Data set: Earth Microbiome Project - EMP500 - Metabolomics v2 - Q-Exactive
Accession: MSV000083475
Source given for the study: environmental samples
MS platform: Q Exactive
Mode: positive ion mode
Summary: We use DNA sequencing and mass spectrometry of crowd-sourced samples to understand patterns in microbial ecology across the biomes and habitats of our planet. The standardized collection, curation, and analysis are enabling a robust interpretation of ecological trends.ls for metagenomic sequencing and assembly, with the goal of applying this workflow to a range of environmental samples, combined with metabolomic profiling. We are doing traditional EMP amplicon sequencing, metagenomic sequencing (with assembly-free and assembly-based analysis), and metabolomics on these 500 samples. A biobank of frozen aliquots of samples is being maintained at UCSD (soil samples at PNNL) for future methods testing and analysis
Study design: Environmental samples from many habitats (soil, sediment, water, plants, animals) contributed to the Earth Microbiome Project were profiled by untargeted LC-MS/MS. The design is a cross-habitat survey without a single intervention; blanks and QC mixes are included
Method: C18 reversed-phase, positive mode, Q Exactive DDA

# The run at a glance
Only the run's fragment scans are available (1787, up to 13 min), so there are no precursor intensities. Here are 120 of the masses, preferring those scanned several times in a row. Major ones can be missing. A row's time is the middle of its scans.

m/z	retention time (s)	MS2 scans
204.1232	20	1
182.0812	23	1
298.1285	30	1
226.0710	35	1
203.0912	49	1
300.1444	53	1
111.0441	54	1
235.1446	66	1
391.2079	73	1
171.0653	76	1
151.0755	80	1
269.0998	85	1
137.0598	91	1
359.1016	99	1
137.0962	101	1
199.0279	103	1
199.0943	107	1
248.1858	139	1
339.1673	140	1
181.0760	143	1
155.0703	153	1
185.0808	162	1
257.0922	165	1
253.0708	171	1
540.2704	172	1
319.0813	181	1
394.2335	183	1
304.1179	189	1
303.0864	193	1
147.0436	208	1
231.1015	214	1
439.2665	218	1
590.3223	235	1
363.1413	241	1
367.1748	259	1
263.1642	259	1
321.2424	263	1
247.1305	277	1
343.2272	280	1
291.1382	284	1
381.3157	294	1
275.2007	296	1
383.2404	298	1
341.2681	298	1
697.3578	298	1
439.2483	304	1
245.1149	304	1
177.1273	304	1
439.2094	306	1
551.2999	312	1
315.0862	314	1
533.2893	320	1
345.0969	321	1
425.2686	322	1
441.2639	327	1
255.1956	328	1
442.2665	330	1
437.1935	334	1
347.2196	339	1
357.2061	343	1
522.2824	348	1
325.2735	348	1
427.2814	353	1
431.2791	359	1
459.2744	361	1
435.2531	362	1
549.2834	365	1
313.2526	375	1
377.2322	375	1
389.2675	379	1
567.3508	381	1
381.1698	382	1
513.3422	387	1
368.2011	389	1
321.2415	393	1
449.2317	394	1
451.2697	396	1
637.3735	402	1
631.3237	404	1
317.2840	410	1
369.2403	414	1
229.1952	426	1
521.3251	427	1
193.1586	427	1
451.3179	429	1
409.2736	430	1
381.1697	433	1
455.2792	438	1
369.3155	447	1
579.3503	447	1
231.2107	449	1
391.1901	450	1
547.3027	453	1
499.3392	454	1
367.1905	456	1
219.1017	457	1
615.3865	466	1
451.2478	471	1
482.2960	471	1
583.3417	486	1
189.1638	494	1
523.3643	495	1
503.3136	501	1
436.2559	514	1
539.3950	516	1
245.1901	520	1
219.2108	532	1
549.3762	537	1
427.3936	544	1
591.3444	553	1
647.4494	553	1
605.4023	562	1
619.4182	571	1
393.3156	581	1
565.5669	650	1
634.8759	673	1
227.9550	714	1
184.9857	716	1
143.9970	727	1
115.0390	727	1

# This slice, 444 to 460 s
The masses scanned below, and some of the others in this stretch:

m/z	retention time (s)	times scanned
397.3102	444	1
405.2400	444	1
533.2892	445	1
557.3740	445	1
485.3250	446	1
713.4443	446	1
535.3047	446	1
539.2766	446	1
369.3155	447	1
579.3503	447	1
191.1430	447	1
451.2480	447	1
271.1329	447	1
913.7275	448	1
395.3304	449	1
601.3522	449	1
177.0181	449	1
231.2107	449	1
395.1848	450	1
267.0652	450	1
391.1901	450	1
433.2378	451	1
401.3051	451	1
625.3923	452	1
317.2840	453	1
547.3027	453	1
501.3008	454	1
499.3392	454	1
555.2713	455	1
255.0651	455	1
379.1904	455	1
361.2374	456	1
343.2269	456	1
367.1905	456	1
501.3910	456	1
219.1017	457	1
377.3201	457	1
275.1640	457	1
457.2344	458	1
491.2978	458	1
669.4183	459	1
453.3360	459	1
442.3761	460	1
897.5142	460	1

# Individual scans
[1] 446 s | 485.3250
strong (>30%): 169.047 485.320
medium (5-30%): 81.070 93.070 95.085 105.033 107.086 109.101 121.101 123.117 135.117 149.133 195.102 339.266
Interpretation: Fragments with one fitting formula: 149.133 C11H17+, 123.117 C9H15+, 109.101 C8H13+, 107.086 C8H11+, 95.085 C7H11+, 93.070 C7H9+, 81.070 C6H9+. Tentative formulas, best first: C28H46NaO5+ 0.09. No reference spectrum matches.

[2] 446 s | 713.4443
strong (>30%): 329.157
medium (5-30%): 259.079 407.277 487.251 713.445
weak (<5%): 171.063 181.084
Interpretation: C36H66NaO12+; most likely C36H66O12 as [M+Na]+. No structure assigned. Another ion of the same compound would help confirm this.
Peak assignments:
  m/z 713.445 C36H66NaO12+ precursor
  m/z 487.251 C22H40NaO10+
  m/z 407.277 C22H40NaO5+
  m/z 329.157 C14H26NaO7+
  m/z 259.079 C9H16NaO7+
  m/z 181.084 C8H14NaO3+

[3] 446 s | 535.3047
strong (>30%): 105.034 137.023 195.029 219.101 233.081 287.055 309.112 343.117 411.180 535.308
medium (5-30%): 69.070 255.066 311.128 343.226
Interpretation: Ion formula probably C33H43O6+.
Peak assignments:
  m/z 535.308 C33H43O6+ precursor
  m/z 411.180 C24H27O6+ loss of C9H16
  m/z 343.226 C22H31O3+ loss of C11H12O3
  m/z 343.117 C19H19O6+ loss of C14H24
  m/z 311.128 C19H19O4+
  m/z 309.112 C19H17O4+
  m/z 287.055 C15H11O6+
  m/z 255.066 C15H11O4+
  m/z 233.081 C13H13O4+
  m/z 219.101 C13H15O3+
  m/z 195.029 C9H7O5+
  m/z 137.023 C7H5O3+
  m/z 105.034 C7H5O+
  m/z 69.070 C5H9+
Candidates for C33H42O6 [M+H]+, with the chance of each:
  ochrocarpinone A, CC(C)=CCC1CC2(CC=C(C)C)C(=O)C(C(=O)c3ccccc3)(C(=O)C3=C2OC(C)(C)C(OO)C3)C1(C)C (0.14)
  CC(C)=CCC1=C2OC(C(C)(C)OO)CC23CC(CC=C(C)C)C(C)(C)C(C(=O)c2ccccc2)(C1=O)C3=O (0.07)
  CC(C)=CCC1CC2(CC=C(C)C)C(=O)C3=C(OC(C)(C)C(OO)C3)C(C(=O)c3ccccc3)(C2=O)C1(C)C (0.05)
  something else (0.74)

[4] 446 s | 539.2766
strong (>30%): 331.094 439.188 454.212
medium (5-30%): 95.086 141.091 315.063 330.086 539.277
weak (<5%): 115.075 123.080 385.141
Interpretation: C33H40NaO5+; most likely C33H40O5 as [M+Na]+. No structure assigned. Another ion of the same compound would help confirm this.
Peak assignments:
  m/z 539.277 C33H40NaO5+ precursor
  m/z 454.212 C28H31NaO4+•
  m/z 439.188 C27H28NaO4+ loss of C6H12O
  m/z 331.094 C19H16NaO4+
  m/z 315.063 C18H12NaO4+
  m/z 141.091 C8H13O2+
  m/z 123.080 C8H11O+
  m/z 115.075 C6H11O2+
  m/z 95.086 C7H11+

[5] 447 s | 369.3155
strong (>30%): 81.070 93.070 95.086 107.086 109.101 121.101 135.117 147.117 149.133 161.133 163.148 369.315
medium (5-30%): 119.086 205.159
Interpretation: The ion is C26H41O+.
Peak assignments:
  m/z 369.315 C26H41O+ precursor
  m/z 205.159 C14H21O+ loss of C12H20
  m/z 163.148 C12H19+
  m/z 161.133 C12H17+
  m/z 149.133 C11H17+
  m/z 147.117 C11H15+
  m/z 119.086 C9H11+
  m/z 109.101 C8H13+
  m/z 107.086 C8H11+
  m/z 95.086 C7H11+
  m/z 93.070 C7H9+
  m/z 81.070 C6H9+

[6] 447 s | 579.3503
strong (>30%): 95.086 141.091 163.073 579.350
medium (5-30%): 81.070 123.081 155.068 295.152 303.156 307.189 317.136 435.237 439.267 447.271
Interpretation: Fragments with one fitting formula: 141.091 C8H13O2+, 123.081 C8H11O+, 95.086 C7H11+, 81.070 C6H9+. Tentative formulas, best first: C30H52NaO9+ 0.28. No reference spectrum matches.

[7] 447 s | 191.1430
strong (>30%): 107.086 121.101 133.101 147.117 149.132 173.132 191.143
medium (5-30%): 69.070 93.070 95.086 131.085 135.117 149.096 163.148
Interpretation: Level 3: related to the [M+H-2H2O]+ ion of Dihydrojasmonic Acid, CCCCCC1C(=O)CCC1CC(=O)O, with +CH2 (+14.0157 Da). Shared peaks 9, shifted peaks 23. Ion formula C13H19O+. Probably one more CH2 (methylated form or homolog); the site is not known.
Peak assignments:
  m/z 191.143 C13H19O+ precursor
  m/z 173.132 C13H17+ loss of H2O
  m/z 163.148 C12H19+ loss of CO
  m/z 149.132 C11H17+ loss of C2H2O
  m/z 149.096 C10H13O+ loss of C3H6
  m/z 147.117 C11H15+ loss of C2H4O
  m/z 131.085 C10H11+ loss of C3H8O
  m/z 107.086 C8H11+ loss of C5H8O
  m/z 95.086 C7H11+ loss of C6H8O
  m/z 93.070 C7H9+ loss of C6H10O
  m/z 69.070 C5H9+ loss of C8H10O

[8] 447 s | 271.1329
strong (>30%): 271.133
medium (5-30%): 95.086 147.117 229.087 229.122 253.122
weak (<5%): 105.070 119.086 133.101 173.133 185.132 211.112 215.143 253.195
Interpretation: The ion is C17H19O3+.
Peak assignments:
  m/z 271.133 C17H19O3+ precursor
  m/z 253.122 C17H17O2+ loss of H2O
  m/z 229.122 C15H17O2+ loss of C2H2O
  m/z 229.087 C14H13O3+ loss of C3H6
  m/z 215.143 C15H19O+ loss of C2O2
  m/z 211.112 C15H15O+ loss of C2H4O2
  m/z 185.132 C14H17+ loss of C3H2O3
  m/z 173.133 C13H17+ loss of C4H2O3
  m/z 147.117 C11H15+ loss of C6H4O3
  m/z 119.086 C9H11+ loss of C8H8O3
  m/z 105.070 C8H9+ loss of C9H10O3
  m/z 95.086 C7H11+ loss of C10H8O3

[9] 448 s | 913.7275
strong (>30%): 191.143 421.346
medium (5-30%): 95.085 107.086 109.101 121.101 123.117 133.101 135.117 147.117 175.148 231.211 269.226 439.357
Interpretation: Ion formula probably C60H97O6+.
Peak assignments:
  m/z 439.357 C30H47O2+
  m/z 421.346 C30H45O+
  m/z 269.226 C20H29+
  m/z 231.211 C17H27+
  m/z 191.143 C13H19O+
  m/z 175.148 C13H19+
  m/z 147.117 C11H15+
  m/z 123.117 C9H15+
  m/z 109.101 C8H13+
  m/z 107.086 C8H11+
  m/z 95.085 C7H11+

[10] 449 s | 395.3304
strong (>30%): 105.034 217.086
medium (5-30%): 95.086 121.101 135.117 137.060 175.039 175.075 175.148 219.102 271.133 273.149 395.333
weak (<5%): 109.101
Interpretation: The ion is C28H43O+. This scan alone may not settle the call.
Peak assignments:
  m/z 395.333 C28H43O+ precursor
  m/z 175.148 C13H19+
  m/z 109.101 C8H13+
  m/z 105.034 C7H5O+
  m/z 95.086 C7H11+

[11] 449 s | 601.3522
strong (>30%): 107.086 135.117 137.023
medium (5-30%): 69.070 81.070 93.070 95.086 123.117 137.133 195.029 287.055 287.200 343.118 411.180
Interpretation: Level 3: related to the [M+H-H2O]+ ion of 30-epicambogin, CC(C)=CCC1CC23CC(CC=C(C)C)C(C)(C)C(CC=C(C)C)(C(=O)C(C(=O)c4ccc(O)c(O)c4)=C2OC1(C)C)C3=O, with +O (+15.9949 Da). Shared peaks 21, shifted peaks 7. That gives C38H49O6+. Most simply an extra oxygen (hydroxylated or oxidized form), position undetermined. Treat the relationship as a lead only.
Peak assignments:
  m/z 411.180 C24H27O6+ loss of C14H22
  m/z 343.118 C19H19O6+
  m/z 287.200 C19H27O2+
  m/z 287.055 C15H11O6+
  m/z 195.029 C9H7O5+
  m/z 137.133 C10H17+
  m/z 137.023 C7H5O3+
  m/z 123.117 C9H15+
  m/z 107.086 C8H11+
  m/z 95.086 C7H11+
  m/z 93.070 C7H9+
  m/z 81.070 C6H9+
  m/z 69.070 C5H9+

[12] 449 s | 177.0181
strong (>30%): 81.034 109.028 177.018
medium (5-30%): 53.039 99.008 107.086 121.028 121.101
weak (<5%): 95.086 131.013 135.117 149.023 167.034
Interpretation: The ion is C9H5O4+.

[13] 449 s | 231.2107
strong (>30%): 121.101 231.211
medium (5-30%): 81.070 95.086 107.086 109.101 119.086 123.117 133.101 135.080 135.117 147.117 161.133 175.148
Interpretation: The ion is C17H27+.
Peak assignments:
  m/z 231.211 C17H27+ precursor
  m/z 175.148 C13H19+ loss of C4H8
  m/z 161.133 C12H17+ loss of C5H10
  m/z 147.117 C11H15+ loss of C6H12
  m/z 123.117 C9H15+ loss of C8H12
  m/z 119.086 C9H11+ loss of C8H16
  m/z 109.101 C8H13+ loss of C9H14
  m/z 107.086 C8H11+ loss of C9H16
  m/z 95.086 C7H11+ loss of C10H16
  m/z 81.070 C6H9+ loss of C11H18
Candidates for C17H28O [M+H-H2O]+, with the chance of each:
  OC1(C2CCC3CCCCC3C2)C2CCCCC21 (0.05)
  8-(cyclohepten-1-yl)spiro[4.5]decan-8-ol, OC1(C2=CCCCCC2)CCC2(CCCC2)CC1 (0.05)
  di(cycloocten-1-yl)methanol, OC(C1=CCCCCCC1)C1=CCCCCCC1 (0.04)
  something else (0.86)

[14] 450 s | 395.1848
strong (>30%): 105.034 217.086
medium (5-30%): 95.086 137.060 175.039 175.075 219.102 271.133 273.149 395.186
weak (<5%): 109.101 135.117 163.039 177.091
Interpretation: Ion formula probably C24H27O5+.
Peak assignments:
  m/z 395.186 C24H27O5+ precursor
  m/z 273.149 C17H21O3+ loss of C7H6O2
  m/z 271.133 C17H19O3+ loss of C7H8O2
  m/z 219.102 C13H15O3+ loss of C11H12O2
  m/z 217.086 C13H13O3+ loss of C11H14O2
  m/z 177.091 C11H13O2+
  m/z 175.075 C11H11O2+
  m/z 175.039 C10H7O3+
  m/z 163.039 C9H7O3+
  m/z 137.060 C8H9O2+
  m/z 109.101 C8H13+
  m/z 105.034 C7H5O+
  m/z 95.086 C7H11+

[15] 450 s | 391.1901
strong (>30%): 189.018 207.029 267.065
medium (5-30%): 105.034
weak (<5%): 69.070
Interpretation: The ion is C25H27O4+.
Peak assignments:
  m/z 267.065 C16H11O4+ loss of C9H16
  m/z 105.034 C7H5O+
  m/z 69.070 C5H9+
Candidates for C25H26O4 [M+H]+, with the chance of each:
  6-geranylchrysin, CC(C)=CCCC(C)=CCc1c(O)cc2oc(-c3ccccc3)cc(=O)c2c1O (0.12)
  CC(C)=CCCC(C)=CCc1c(O)ccc2c(=O)c(-c3ccc(O)cc3)coc12 (0.12)
  8-geranylchrysin, CC(C)=CCCC(C)=CCc1c(O)cc(O)c2c(=O)cc(-c3ccccc3)oc12 (0.08)
  something else (0.68)

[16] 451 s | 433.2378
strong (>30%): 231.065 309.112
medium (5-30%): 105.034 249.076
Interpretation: C28H33O4+; most likely C28H32O4 as [M+H]+. No structure assigned. Likely class: Benzene and substituted derivatives.
Peak assignments:
  m/z 309.112 C19H17O4+ loss of C9H16
  m/z 231.065 C13H11O4+
  m/z 105.034 C7H5O+
Candidates for C28H32O4 [M+H]+, with the chance of each:
  C=C(C)C(CC=C(C)C)Cc1c(O)c2c(c(C(=O)c3ccccc3)c1O)OC(C)(C)C=C2 (in silico) (0.04)
  CC(C)=CCCC(C)=CCc1c(O)c2c(c(C(=O)c3ccccc3)c1O)OC(C)(C)C=C2 (in silico) (0.04)
  CC(C)=CCCC(C)=CCc1c(O)c(C(=O)c2ccccc2)c(O)c2c1OC(C)(C)C=C2 (in silico) (0.03)
  something else (0.89)

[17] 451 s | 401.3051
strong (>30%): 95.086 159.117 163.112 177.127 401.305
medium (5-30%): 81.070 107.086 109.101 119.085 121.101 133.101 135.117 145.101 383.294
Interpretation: The ion is C26H41O3+.
Peak assignments:
  m/z 401.305 C26H41O3+ precursor
  m/z 383.294 C26H39O2+ loss of H2O
  m/z 177.127 C12H17O+
  m/z 163.112 C11H15O+
  m/z 159.117 C12H15+
  m/z 145.101 C11H13+
  m/z 119.085 C9H11+
  m/z 109.101 C8H13+
  m/z 107.086 C8H11+
  m/z 95.086 C7H11+
  m/z 81.070 C6H9+

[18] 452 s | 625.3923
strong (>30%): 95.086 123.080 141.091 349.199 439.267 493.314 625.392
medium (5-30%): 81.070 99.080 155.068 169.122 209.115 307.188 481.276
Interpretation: Ion formula probably C32H58NaO10+. This scan alone may not settle the call.
Peak assignments:
  m/z 625.392 C32H58NaO10+ precursor
  m/z 493.314 C26H46NaO7+ loss of C6H12O3
  m/z 481.276 C24H42NaO8+ loss of C8H16O2
  m/z 439.267 C22H40NaO7+ loss of C10H18O3
  m/z 349.199 C18H30NaO5+
  m/z 307.188 C16H28NaO4+
  m/z 209.115 C10H18NaO3+
  m/z 169.122 C10H17O2+
  m/z 155.068 C6H12NaO3+
  m/z 141.091 C8H13O2+
  m/z 123.080 C8H11O+
  m/z 99.080 C6H11O+
  m/z 95.086 C7H11+
  m/z 81.070 C6H9+

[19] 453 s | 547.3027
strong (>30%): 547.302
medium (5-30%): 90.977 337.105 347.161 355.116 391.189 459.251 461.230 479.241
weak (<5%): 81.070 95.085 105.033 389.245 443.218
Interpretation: Ion formula probably C32H44NaO6+.
Peak assignments:
  m/z 547.302 C32H44NaO6+ precursor
  m/z 479.241 C27H36NaO6+ loss of C5H8
  m/z 461.230 C27H34NaO5+ loss of C5H10O
  m/z 459.251 C28H36NaO4+ loss of C4H8O2
  m/z 443.218 C27H32NaO4+ loss of C5H12O2
  m/z 391.189 C23H28NaO4+ loss of C9H16O2
  m/z 389.245 C25H34NaO2+ loss of C7H10O4
  m/z 355.116 C18H20NaO6+ loss of C14H24
  m/z 347.161 C21H24NaO3+
  m/z 337.105 C18H18NaO5+
  m/z 105.033 C7H5O+
  m/z 95.085 C7H11+
  m/z 81.070 C6H9+

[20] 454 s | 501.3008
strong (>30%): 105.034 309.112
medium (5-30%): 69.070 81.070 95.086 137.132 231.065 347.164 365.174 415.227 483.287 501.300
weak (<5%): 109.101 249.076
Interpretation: The ion is C33H41O4+.
Peak assignments:
  m/z 501.300 C33H41O4+ precursor
  m/z 415.227 C28H31O3+ loss of C5H10O
  m/z 365.174 C23H25O4+ loss of C10H16
  m/z 347.164 C23H23O3+ loss of C10H18O
  m/z 309.112 C19H17O4+ loss of C14H24
  m/z 231.065 C13H11O4+
  m/z 137.132 C10H17+
  m/z 109.101 C8H13+
  m/z 105.034 C7H5O+
  m/z 95.086 C7H11+
  m/z 81.070 C6H9+
  m/z 69.070 C5H9+

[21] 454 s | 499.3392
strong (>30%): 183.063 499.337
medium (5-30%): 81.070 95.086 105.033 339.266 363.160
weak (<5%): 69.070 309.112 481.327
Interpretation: Ion formula probably C29H48NaO5+. This scan alone may not settle the call.
Peak assignments:
  m/z 499.337 C29H48NaO5+ precursor
  m/z 339.266 C22H36NaO+ loss of C7H12O4
  m/z 183.063 C7H12NaO4+
  m/z 105.033 C7H5O+
  m/z 95.086 C7H11+
  m/z 81.070 C6H9+

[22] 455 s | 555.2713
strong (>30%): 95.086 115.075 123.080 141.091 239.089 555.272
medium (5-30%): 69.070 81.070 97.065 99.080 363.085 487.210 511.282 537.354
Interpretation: Ion formula probably C33H40NaO6+. Another ion of the same compound would help confirm this.
Peak assignments:
  m/z 555.272 C33H40NaO6+ precursor
  m/z 511.282 C32H40NaO4+ loss of CO2
  m/z 487.210 C28H32NaO6+ loss of C5H8
  m/z 363.085 C19H16NaO6+ loss of C14H24
  m/z 239.089 C10H16NaO5+
  m/z 141.091 C8H13O2+
  m/z 123.080 C8H11O+
  m/z 115.075 C6H11O2+
  m/z 99.080 C6H11O+
  m/z 97.065 C6H9O+
  m/z 95.086 C7H11+
  m/z 81.070 C6H9+
  m/z 69.070 C5H9+

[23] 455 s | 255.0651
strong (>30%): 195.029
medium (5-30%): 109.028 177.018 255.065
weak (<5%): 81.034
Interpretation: Ion formula probably C15H11O4+. Possibly formed in the source. Some main peaks are unassigned, so the spectrum may be mixed.

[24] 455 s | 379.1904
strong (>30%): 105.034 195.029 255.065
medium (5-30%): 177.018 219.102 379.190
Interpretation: C24H27O4+; most likely C24H26O4 as [M+H]+. No structure assigned.
Peak assignments:
  m/z 379.190 C24H27O4+ precursor
  m/z 255.065 C15H11O4+ loss of C9H16
  m/z 219.102 C13H15O3+ loss of C11H12O
  m/z 177.018 C9H5O4+
  m/z 105.034 C7H5O+

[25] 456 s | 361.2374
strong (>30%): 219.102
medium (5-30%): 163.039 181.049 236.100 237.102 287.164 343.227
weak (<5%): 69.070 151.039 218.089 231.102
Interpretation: The ion is C22H33O4+.
Peak assignments:
  m/z 343.227 C22H31O3+ loss of H2O
  m/z 287.164 C18H23O3+ loss of C4H10O
  m/z 219.102 C13H15O3+ loss of C9H18O
  m/z 181.049 C9H9O4+ loss of C13H24
  m/z 163.039 C9H7O3+ loss of C13H26O

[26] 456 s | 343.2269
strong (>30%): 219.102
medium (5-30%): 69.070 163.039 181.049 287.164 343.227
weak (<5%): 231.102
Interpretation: The ion is C22H31O3+.
Peak assignments:
  m/z 343.227 C22H31O3+ precursor
  m/z 287.164 C18H23O3+ loss of C4H8
  m/z 231.102 C14H15O3+ loss of C8H16
  m/z 219.102 C13H15O3+ loss of C9H16
  m/z 163.039 C9H7O3+ loss of C13H24
  m/z 69.070 C5H9+

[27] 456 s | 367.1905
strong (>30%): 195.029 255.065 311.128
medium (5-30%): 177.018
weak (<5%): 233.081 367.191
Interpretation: [M+H]+ of C23H26O4; a weak lead is Clusiaphenone B, CC(C)=CCc1c(O)c(CC=C(C)C)c(O)c(C(=O)c2ccccc2)c1O or something close to it. Likely class: Benzene and substituted derivatives.
Peak assignments:
  m/z 367.191 C23H27O4+ precursor
  m/z 311.128 C19H19O4+ loss of C4H8
  m/z 255.065 C15H11O4+ loss of C8H16
  m/z 233.081 C13H13O4+ loss of C10H14
  m/z 177.018 C9H5O4+ loss of C14H22
Candidates for C23H26O4 [M+H]+, with the chance of each:
  Clusiaphenone B, CC(C)=CCc1c(O)c(CC=C(C)C)c(O)c(C(=O)c2ccccc2)c1O (0.30)
  something else (0.70)

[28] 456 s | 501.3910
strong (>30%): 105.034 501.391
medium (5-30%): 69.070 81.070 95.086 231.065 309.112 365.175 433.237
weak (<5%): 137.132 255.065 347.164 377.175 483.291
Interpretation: Fragments with one fitting formula: 137.132 C10H17+, 95.086 C7H11+, 81.070 C6H9+, 69.070 C5H9+. No confident formula. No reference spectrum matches.

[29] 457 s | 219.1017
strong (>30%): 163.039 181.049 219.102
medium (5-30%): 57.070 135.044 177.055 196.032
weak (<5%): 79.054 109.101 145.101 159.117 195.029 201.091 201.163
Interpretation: The ion is C13H15O3+.

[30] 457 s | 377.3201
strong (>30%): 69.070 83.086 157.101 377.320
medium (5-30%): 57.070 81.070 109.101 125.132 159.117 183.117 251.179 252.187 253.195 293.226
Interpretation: The ion is C28H41+.
Peak assignments:
  m/z 377.320 C28H41+ precursor
  m/z 293.226 C22H29+ loss of C6H12
  m/z 253.195 C19H25+ loss of C9H16
  m/z 251.179 C19H23+ loss of C9H18
  m/z 183.117 C14H15+ loss of C14H26
  m/z 159.117 C12H15+
  m/z 157.101 C12H13+
  m/z 125.132 C9H17+
  m/z 109.101 C8H13+
  m/z 83.086 C6H11+
  m/z 81.070 C6H9+
  m/z 69.070 C5H9+
  m/z 57.070 C4H9+

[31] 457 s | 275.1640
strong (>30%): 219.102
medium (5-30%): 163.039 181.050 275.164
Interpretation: Ion formula probably C17H23O3+.
Peak assignments:
  m/z 275.164 C17H23O3+ precursor
  m/z 219.102 C13H15O3+ loss of C4H8
  m/z 163.039 C9H7O3+ loss of C8H16

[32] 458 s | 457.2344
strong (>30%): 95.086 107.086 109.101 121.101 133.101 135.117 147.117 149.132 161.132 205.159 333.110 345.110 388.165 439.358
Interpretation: Ion formula probably C28H34NaO4+. Another ion of the same compound would help confirm this.
Peak assignments:
  m/z 388.165 C23H25NaO4+•
  m/z 345.110 C20H18NaO4+ loss of C8H16
  m/z 333.110 C19H18NaO4+ loss of C9H16
  m/z 205.159 C14H21O+
  m/z 161.132 C12H17+
  m/z 149.132 C11H17+
  m/z 147.117 C11H15+
  m/z 109.101 C8H13+
  m/z 107.086 C8H11+
  m/z 95.086 C7H11+

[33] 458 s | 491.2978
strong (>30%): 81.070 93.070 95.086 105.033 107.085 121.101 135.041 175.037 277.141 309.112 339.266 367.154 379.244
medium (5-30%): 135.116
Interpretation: Ion formula probably C26H44NaO7+.
Peak assignments:
  m/z 339.266 C22H36NaO+ loss of C4H8O6
  m/z 277.141 C14H22NaO4+
  m/z 175.037 C8H8NaO3+
  m/z 135.041 C6H8NaO2+
  m/z 107.085 C8H11+
  m/z 105.033 C7H5O+
  m/z 95.086 C7H11+
  m/z 93.070 C7H9+
  m/z 81.070 C6H9+

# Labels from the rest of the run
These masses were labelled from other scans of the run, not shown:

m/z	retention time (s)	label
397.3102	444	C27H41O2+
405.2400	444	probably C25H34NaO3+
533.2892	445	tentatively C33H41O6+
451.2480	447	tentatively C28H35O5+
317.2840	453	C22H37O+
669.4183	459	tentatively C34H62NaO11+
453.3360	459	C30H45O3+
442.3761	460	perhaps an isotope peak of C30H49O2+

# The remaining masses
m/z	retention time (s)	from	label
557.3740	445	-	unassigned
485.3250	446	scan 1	unassigned
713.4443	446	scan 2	probably C36H66O12 [M+Na]+
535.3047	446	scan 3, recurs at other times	tentatively C33H43O6+ (perhaps background, or a peak's tail)
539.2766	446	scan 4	probably C33H40O5 [M+Na]+
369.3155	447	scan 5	C26H41O+
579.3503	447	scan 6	unassigned
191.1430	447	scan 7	C13H19O+
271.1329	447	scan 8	C17H19O3+
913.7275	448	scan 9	tentatively C60H97O6+
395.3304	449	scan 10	probably C28H43O+
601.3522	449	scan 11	C38H49O6+
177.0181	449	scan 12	probably C9H5O4+
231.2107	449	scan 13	C17H27+
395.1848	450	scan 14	tentatively C24H27O5+
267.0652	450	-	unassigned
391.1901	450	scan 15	C25H27O4+
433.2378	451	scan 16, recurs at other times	probably C28H32O4 [M+H]+ (perhaps background, or a peak's tail)
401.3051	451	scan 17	C26H41O3+
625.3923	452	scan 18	tentatively C32H58NaO10+
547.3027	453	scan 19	tentatively C32H44NaO6+
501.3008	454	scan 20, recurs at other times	C33H41O4+ (perhaps background, or a peak's tail)
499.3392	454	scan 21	tentatively C29H48NaO5+
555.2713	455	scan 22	tentatively C33H40NaO6+
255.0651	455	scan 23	tentatively C15H11O4+ (the spectrum may be mixed)
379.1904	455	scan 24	probably C24H26O4 [M+H]+
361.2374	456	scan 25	C22H33O4+
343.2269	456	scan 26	C22H31O3+
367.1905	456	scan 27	tentatively Clusiaphenone B or an isomer, C23H26O4 [M+H]+
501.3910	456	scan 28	unassigned
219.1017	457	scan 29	probably C13H15O3+
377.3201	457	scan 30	C28H41+
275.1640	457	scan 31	tentatively C17H23O3+
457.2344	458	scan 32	tentatively C28H34NaO4+
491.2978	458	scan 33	tentatively C26H44NaO7+
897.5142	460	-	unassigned